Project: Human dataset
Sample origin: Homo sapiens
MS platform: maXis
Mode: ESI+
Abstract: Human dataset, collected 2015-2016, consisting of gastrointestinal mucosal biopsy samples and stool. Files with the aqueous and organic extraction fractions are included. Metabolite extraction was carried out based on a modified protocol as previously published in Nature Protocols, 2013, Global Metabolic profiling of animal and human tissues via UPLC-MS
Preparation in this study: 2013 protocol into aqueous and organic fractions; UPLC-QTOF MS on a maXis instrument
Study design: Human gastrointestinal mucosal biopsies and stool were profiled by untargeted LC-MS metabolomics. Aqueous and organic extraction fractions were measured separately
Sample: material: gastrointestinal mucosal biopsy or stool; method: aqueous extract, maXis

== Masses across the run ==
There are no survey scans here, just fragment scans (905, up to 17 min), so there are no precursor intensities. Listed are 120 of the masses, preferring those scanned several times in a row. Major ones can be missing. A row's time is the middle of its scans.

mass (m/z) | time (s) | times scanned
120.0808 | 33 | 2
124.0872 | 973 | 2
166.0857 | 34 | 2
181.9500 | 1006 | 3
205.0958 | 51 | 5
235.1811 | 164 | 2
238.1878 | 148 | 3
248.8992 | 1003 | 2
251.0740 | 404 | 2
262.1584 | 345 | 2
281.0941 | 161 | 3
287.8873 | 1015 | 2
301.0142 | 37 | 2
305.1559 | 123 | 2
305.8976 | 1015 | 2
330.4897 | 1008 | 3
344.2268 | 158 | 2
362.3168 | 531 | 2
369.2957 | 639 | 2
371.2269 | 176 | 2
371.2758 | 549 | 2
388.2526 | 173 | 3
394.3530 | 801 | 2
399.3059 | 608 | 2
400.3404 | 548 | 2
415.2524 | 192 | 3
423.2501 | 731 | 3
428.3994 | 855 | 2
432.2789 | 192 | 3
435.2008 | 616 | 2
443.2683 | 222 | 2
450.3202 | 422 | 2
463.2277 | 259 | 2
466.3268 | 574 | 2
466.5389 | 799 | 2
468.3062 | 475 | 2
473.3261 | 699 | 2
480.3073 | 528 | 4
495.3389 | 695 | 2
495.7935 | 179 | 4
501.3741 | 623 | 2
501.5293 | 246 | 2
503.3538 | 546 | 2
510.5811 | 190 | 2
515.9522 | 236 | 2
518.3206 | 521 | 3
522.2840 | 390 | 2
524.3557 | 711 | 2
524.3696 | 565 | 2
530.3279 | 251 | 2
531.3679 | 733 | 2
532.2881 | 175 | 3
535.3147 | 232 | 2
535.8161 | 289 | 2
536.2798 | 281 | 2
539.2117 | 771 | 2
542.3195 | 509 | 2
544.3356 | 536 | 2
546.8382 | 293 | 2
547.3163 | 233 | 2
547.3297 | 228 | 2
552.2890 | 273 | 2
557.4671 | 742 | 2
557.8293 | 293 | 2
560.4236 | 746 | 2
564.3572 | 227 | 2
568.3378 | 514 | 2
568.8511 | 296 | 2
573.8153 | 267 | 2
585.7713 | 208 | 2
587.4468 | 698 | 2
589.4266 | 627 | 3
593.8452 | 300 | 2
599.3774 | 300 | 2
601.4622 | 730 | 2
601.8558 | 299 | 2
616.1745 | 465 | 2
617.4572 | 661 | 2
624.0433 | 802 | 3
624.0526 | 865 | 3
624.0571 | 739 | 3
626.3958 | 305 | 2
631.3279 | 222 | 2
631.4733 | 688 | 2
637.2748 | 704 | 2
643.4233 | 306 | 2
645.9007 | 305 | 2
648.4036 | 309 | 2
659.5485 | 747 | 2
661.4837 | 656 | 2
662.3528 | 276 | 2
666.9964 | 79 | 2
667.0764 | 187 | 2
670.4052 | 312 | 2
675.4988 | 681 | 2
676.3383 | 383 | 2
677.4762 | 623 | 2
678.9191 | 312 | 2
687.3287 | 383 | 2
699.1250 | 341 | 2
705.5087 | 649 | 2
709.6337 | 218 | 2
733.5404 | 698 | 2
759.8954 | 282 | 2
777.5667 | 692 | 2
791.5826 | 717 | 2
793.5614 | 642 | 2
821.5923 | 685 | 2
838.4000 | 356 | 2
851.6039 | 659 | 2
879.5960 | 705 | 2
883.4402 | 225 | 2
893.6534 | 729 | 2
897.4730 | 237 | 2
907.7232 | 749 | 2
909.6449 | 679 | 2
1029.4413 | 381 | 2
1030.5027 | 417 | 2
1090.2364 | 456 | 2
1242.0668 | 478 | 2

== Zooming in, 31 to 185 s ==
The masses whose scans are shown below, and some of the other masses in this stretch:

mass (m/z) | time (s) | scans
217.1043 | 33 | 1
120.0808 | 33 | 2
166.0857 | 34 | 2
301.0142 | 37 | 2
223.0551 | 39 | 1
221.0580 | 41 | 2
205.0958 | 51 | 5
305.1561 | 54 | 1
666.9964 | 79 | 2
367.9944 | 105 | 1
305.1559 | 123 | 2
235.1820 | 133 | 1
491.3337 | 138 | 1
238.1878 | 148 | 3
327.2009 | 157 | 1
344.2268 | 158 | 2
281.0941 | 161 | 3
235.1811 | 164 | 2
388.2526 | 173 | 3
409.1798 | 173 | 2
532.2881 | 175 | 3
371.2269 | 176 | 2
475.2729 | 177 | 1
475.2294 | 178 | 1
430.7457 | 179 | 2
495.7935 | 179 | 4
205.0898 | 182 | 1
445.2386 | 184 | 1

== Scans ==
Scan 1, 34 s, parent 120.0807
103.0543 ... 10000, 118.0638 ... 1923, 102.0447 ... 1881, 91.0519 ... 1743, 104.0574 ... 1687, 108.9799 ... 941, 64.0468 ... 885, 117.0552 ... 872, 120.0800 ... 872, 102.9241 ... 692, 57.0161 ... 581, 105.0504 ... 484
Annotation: Ion formula C8H10N+; adduct and structure open. This scan alone may not settle the call.
Annotated peaks:
- 103.0543 C8H7+ loss of NH3

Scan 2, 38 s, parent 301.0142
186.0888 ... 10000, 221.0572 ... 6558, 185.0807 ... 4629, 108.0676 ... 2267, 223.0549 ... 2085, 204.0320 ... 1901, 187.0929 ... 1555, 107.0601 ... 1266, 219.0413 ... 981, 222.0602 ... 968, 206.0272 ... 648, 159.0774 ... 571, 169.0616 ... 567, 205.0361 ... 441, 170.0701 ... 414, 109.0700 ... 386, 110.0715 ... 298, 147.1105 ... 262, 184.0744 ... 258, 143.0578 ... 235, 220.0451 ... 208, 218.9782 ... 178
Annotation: Losses from the precursor: SO3 to 221.0572. Formula candidates: C10H10ClN4O3S+ 0.15. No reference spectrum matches.

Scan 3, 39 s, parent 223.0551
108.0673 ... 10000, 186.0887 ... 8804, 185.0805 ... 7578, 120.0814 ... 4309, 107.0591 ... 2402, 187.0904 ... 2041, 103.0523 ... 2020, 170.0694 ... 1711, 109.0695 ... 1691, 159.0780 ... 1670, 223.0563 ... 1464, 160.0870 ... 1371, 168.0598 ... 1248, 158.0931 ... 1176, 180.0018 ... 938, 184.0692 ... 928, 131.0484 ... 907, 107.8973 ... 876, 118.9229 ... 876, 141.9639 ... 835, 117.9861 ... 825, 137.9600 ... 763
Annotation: Tentative composition C10H10ClN4+. The selected precursor is its M+2 isotope peak.

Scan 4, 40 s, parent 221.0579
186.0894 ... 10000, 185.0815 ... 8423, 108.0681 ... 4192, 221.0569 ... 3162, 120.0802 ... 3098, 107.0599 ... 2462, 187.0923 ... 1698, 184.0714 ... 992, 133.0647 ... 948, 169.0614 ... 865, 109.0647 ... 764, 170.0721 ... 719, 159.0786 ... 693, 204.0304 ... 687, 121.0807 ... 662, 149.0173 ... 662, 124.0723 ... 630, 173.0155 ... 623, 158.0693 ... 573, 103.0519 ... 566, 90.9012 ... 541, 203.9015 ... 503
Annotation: Ion C10H10ClN4+, likely [M+H]+ of C10H9ClN4; structure open.
Possible structures for C10H9ClN4 [M+H]+ (probability):
- 4-N-(6-chloropyridazin-3-yl)benzene-1,4-diamine, Nc1ccc(Nc2ccc(Cl)nn2)cc1 (0.11)
- Nc1ccc(Nc2nccc(Cl)n2)cc1 (in silico) (0.05)
- not listed (0.84)
Annotated peaks:
- 221.0569 C10H10ClN4+ (precursor)
- 204.0304 C10H7ClN3+ loss of NH3
- 185.0815 C10H9N4+ loss of HCl
- 158.0693 C9H8N3+ loss of CH2ClN
- 107.0599 C6H7N2+ loss of C4H3ClN2

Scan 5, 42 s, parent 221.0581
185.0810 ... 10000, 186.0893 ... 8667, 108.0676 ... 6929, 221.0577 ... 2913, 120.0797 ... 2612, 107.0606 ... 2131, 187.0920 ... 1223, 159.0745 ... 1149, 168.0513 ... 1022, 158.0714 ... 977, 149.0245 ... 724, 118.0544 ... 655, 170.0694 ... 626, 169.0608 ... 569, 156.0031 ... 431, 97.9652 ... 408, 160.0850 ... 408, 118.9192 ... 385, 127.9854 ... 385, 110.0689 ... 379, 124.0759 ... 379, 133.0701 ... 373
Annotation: Ion C10H10ClN4+, likely [M+H]+ of C10H9ClN4; structure open.
Possible structures for C10H9ClN4 [M+H]+ (probability):
- 4-N-(6-chloropyridazin-3-yl)benzene-1,4-diamine, Nc1ccc(Nc2ccc(Cl)nn2)cc1 (0.28)
- 4-N-(5-chloropyrimidin-2-yl)benzene-1,4-diamine, Nc1ccc(Nc2ncc(Cl)cn2)cc1 (0.04)
- Nc1ccc(Nc2nccc(Cl)n2)cc1 (in silico) (0.03)
- not listed (0.65)
Annotated peaks:
- 221.0577 C10H10ClN4+ (precursor)
- 185.0810 C10H9N4+ loss of HCl
- 170.0694 C10H8N3+ loss of H2ClN
- 160.0850 C9H10N3+ loss of CClN
- 158.0714 C9H8N3+ loss of CH2ClN
- 107.0606 C6H7N2+ loss of C4H3ClN2

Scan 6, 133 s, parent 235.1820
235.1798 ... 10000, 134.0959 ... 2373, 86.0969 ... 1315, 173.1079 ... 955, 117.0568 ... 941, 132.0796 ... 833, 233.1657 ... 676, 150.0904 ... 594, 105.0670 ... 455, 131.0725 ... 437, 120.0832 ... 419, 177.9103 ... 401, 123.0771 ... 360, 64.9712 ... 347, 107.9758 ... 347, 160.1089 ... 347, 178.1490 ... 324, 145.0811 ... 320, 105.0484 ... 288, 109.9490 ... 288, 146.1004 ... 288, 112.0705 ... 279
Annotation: Tentative composition C14H23N2O+. This scan alone may not settle the call.

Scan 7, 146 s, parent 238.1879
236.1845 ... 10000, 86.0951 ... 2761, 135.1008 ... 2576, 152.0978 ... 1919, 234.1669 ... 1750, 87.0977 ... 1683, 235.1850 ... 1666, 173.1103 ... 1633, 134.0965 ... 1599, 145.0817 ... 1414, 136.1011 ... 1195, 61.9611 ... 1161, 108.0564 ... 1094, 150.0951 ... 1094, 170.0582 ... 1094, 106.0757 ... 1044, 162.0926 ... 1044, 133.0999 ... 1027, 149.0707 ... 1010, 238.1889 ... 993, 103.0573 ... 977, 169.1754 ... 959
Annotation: Low-mass fragments fit 86.0951 C5H12N+. Formula: undetermined. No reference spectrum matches.

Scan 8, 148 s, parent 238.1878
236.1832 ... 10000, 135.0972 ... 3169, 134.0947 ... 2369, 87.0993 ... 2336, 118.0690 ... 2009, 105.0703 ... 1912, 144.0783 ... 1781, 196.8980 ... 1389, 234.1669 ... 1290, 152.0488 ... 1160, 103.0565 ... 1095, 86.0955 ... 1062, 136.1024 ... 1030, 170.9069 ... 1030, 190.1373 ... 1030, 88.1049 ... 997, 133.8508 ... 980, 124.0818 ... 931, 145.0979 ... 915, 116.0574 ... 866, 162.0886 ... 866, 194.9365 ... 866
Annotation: Low-mass fragments fit 86.0955 C5H12N+. Formula: undetermined. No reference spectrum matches.

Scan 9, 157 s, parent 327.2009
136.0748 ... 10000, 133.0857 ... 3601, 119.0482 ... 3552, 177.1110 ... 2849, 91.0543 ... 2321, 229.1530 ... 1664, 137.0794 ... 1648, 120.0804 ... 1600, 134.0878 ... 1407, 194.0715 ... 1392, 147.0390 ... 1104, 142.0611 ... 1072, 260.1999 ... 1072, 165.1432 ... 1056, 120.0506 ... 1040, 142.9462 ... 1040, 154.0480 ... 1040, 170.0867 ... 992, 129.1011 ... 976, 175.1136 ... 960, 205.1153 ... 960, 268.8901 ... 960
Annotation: Low-mass fragments fit 91.0543 C7H7+. Formula candidates: C15H27N4O4+ 0.09. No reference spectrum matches.

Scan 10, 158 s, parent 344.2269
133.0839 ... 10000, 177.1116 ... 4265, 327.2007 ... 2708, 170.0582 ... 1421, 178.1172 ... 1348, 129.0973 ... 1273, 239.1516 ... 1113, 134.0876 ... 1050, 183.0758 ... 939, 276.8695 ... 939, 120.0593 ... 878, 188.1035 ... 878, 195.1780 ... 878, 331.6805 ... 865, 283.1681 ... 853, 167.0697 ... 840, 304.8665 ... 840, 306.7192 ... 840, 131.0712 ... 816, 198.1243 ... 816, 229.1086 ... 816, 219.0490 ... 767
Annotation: Tentative composition C14H34NO8+. Much of the strong signal is not assigned to this ion.

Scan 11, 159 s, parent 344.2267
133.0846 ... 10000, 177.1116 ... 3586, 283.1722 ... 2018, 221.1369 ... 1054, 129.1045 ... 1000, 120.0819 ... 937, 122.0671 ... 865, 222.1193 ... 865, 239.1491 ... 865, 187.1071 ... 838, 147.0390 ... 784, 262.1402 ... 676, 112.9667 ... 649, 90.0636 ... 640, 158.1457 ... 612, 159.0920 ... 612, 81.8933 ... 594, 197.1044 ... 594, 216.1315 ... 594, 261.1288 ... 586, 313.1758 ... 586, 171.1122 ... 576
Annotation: Tentatively heptaethylene glycol, OCCOCCOCCOCCOCCOCCOCCO (C14H30O8, [M+NH4]+).
Possible structures for C14H30O8 [M+NH4]+ (probability):
- heptaethylene glycol, OCCOCCOCCOCCOCCOCCOCCO (0.58)
- not listed (0.42)
Annotated peaks:
- 283.1722 C12H27O7+ loss of C2H7NO
- 239.1491 C10H23O6+ loss of C4H11NO2
- 177.1116 C8H17O4+
- 133.0846 C6H13O3+

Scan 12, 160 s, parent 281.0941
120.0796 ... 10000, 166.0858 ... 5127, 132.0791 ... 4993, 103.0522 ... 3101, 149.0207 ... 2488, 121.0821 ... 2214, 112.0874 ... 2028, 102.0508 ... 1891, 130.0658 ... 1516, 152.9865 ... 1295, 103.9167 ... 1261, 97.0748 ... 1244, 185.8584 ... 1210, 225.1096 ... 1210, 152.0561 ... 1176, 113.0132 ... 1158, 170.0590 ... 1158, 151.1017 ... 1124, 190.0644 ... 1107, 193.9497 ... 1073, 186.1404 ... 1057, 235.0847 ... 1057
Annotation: Low-mass fragments fit 130.0658 C9H8N+. Formula: undetermined. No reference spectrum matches.

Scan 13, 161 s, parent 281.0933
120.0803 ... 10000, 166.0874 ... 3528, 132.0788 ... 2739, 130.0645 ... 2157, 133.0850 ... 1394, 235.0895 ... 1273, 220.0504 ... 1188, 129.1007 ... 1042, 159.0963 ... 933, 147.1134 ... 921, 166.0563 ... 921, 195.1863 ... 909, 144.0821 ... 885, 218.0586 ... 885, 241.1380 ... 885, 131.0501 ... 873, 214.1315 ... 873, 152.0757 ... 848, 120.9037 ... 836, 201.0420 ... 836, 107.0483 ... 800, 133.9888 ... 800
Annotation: Low-mass fragments fit 130.0645 C9H8N+. Formula: undetermined. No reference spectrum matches.

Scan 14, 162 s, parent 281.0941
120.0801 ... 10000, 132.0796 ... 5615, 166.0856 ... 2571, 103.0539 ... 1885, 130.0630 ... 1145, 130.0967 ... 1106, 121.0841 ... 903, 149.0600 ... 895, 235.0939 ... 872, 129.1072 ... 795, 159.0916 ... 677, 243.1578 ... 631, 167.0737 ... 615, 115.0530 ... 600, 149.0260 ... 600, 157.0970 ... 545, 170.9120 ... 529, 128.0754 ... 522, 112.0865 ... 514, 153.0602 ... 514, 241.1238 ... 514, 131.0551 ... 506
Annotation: Formula candidates: C13H17N2O3S+ 0.51. The first would be C13H16N2O3S as [M+H]+. If C13H17N2O3S+: peaks explained: 166.0856 C9H12NO2+, 159.0916 C10H11N2+, 157.0970 C7H13N2O2+, 149.0600 C9H9O2+, 149.0260 C5H9O3S+, 132.0796 C9H10N+, 115.0530 C9H7+, 103.0539 C8H7+. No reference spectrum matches.

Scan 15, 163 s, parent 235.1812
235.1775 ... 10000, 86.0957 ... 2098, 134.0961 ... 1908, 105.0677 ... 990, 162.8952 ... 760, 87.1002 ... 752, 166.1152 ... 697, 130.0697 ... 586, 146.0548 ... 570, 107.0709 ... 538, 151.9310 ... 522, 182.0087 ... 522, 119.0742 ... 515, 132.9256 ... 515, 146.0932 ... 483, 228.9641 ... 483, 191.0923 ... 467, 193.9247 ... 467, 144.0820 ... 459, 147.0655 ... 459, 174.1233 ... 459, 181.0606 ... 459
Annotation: Low-mass fragments fit 134.0961 C9H12N+, 86.0957 C5H12N+. Formula: undetermined. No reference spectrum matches.

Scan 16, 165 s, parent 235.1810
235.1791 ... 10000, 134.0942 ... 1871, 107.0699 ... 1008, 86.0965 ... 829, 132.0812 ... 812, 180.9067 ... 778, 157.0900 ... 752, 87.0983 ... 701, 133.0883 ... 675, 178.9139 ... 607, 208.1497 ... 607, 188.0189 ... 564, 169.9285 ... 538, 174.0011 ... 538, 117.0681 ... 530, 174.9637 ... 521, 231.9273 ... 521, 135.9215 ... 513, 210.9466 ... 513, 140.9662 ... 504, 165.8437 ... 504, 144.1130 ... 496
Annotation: Low-mass fragments fit 132.0812 C9H10N+, 86.0965 C5H12N+. Formula: undetermined. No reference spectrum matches.

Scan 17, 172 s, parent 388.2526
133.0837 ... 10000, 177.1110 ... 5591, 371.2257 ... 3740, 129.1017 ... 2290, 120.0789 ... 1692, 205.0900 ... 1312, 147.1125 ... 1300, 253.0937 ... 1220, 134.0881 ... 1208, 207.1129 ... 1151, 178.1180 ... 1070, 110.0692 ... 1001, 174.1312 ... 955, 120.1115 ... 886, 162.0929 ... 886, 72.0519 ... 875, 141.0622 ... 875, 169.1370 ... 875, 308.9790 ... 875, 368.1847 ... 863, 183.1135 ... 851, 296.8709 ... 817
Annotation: Tentative composition C16H38NO9+. This scan alone may not settle the call. Much of the strong signal is not assigned to this ion.

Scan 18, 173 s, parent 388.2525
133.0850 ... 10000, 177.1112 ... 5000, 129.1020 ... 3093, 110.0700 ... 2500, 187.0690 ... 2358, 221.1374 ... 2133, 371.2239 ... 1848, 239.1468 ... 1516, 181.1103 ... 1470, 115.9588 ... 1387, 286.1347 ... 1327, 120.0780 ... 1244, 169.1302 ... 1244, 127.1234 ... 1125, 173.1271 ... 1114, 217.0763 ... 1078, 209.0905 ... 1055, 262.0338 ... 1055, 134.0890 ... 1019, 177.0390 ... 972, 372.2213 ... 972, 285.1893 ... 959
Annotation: [M+NH4]+ of C16H34O9, probably Octaethylene glycol, OCCOCCOCCOCCOCCOCCOCCOCCO.
Possible structures for C16H34O9 [M+NH4]+ (probability):
- Octaethylene glycol, OCCOCCOCCOCCOCCOCCOCCOCCO (0.81)
- not listed (0.19)
Annotated peaks:
- 372.2213 C15H34NO9+ loss of CH4
- 371.2239 C16H35O9+ loss of NH3
- 239.1468 C10H23O6+ loss of C6H15NO3
- 177.1112 C8H17O4+
- 177.0390 C6H9O6+
- 133.0850 C6H13O3+

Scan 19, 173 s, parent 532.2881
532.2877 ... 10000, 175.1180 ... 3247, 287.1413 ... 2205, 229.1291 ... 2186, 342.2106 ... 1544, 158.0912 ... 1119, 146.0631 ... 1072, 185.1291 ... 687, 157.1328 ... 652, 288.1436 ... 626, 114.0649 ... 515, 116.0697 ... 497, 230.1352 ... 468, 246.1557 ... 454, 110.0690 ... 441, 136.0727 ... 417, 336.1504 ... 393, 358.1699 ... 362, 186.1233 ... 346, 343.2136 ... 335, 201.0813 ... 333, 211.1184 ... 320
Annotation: Tentative composition C22H42N7O6S+.
Annotated peaks:
- 532.2877 C22H42N7O6S+ (precursor)
- 358.1699 C14H24N5O6+ loss of C8H18N2S
- 246.1557 C9H20N5O3+
- 229.1291 C9H17N4O3+
- 186.1233 C8H16N3O2+
- 185.1291 C9H17N2O2+
- 175.1180 C6H15N4O2+
- 158.0912 C6H12N3O2+
- 157.1328 C8H17N2O+
- 146.0631 C6H12NOS+
- 116.0697 C5H10NO2+
- 114.0649 C4H8N3O+

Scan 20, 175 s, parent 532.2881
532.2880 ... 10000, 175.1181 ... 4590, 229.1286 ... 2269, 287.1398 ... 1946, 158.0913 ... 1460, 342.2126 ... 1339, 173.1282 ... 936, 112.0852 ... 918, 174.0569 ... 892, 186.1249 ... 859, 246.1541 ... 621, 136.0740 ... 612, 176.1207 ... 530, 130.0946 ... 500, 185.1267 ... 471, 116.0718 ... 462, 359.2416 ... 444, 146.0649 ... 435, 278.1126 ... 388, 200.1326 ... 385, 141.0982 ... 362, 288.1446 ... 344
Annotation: Tentative composition C22H42N7O6S+.
Annotated peaks:
- 532.2880 C22H42N7O6S+ (precursor)
- 246.1541 C9H20N5O3+
- 229.1286 C9H17N4O3+
- 185.1267 C9H17N2O2+
- 175.1181 C6H15N4O2+
- 174.0569 C7H12NO2S+
- 173.1282 C8H17N2O2+
- 158.0913 C6H12N3O2+
- 112.0852 C5H10N3+

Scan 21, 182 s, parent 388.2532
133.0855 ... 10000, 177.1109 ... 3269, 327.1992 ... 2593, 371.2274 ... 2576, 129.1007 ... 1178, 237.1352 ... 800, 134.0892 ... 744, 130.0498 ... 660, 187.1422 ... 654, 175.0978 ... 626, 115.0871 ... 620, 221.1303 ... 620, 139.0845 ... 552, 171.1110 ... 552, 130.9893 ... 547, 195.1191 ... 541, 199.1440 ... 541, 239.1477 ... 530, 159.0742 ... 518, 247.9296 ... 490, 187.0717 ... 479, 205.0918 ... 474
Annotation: [M+NH4]+ of C16H34O9, probably Octaethylene glycol, OCCOCCOCCOCCOCCOCCOCCOCCO.
Possible structures for C16H34O9 [M+NH4]+ (probability):
- Octaethylene glycol, OCCOCCOCCOCCOCCOCCOCCOCCO (0.83)
- not listed (0.17)
Annotated peaks:
- 371.2274 C16H35O9+ loss of NH3
- 327.1992 C14H31O8+ loss of C2H7NO
- 239.1477 C10H23O6+ loss of C6H15NO3
- 177.1109 C8H17O4+
- 133.0855 C6H13O3+

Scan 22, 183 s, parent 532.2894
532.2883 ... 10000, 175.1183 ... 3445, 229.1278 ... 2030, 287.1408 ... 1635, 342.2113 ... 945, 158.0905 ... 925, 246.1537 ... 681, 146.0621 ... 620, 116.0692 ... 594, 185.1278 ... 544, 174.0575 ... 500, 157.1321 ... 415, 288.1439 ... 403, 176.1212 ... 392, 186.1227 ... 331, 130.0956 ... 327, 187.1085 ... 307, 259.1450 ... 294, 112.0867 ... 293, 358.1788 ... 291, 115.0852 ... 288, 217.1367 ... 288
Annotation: Tentative composition C22H42N7O6S+.
Annotated peaks:
- 532.2883 C22H42N7O6S+ (precursor)
- 342.2113 C15H28N5O4+ loss of C7H14N2O2S
- 246.1537 C9H20N5O3+
- 229.1278 C9H17N4O3+
- 217.1367 C10H21N2OS+
- 187.1085 C8H15N2O3+
- 186.1227 C8H16N3O2+
- 185.1278 C9H17N2O2+
- 175.1183 C6H15N4O2+
- 174.0575 C7H12NO2S+
- 157.1321 C8H17N2O+
- 146.0621 C6H12NOS+
- 116.0692 C5H10NO2+
- 115.0852 C5H11N2O+
- 112.0867 C5H10N3+

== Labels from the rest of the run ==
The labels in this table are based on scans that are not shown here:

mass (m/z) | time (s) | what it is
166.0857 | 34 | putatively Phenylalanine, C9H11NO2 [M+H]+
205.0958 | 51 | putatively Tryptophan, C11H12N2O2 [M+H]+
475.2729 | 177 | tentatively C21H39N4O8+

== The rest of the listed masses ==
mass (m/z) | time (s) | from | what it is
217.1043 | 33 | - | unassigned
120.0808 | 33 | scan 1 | probably C8H10N+
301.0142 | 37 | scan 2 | unassigned
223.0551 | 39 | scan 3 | perhaps an isotope peak of C10H10ClN4+
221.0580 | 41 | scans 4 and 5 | probably C10H9ClN4 [M+H]+
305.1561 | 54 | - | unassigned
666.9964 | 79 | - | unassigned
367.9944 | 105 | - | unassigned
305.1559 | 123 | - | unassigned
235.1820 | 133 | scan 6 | tentatively C14H23N2O+
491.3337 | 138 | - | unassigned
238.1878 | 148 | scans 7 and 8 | unassigned
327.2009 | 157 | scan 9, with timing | probably [M+H]+ of the molecule that gives 344.2268 (tentatively heptaethylene glycol), usually a lab contaminant
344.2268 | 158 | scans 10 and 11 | tentatively heptaethylene glycol, C14H30O8 [M+NH4]+, usually a lab contaminant
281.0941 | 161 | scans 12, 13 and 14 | unassigned
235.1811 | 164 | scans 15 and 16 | unassigned
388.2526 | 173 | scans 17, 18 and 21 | likely Octaethylene glycol, C16H34O9 [M+NH4]+, usually a lab contaminant
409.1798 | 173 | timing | probably [M+K]+ of the molecule that gives 388.2526 (likely Octaethylene glycol), usually a lab contaminant
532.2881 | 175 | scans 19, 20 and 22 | tentatively C22H42N7O6S+
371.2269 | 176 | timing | probably [M+H]+ of the molecule that gives 388.2526 (likely Octaethylene glycol), usually a lab contaminant
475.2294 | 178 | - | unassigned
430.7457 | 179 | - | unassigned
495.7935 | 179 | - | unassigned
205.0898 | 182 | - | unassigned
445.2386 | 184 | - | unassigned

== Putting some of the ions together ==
- At 158 s, 2 masses probably come from one molecule, tentatively heptaethylene glycol (C14H30O8), usually a lab contaminant: 344.2268 [M+NH4]+ and 327.2009 [M+H]+.
- At 173 s, 3 masses probably come from one molecule, likely Octaethylene glycol (C16H34O9), usually a lab contaminant: 388.2526 [M+NH4]+, 371.2269 [M+H]+ and 409.1798 [M+K]+.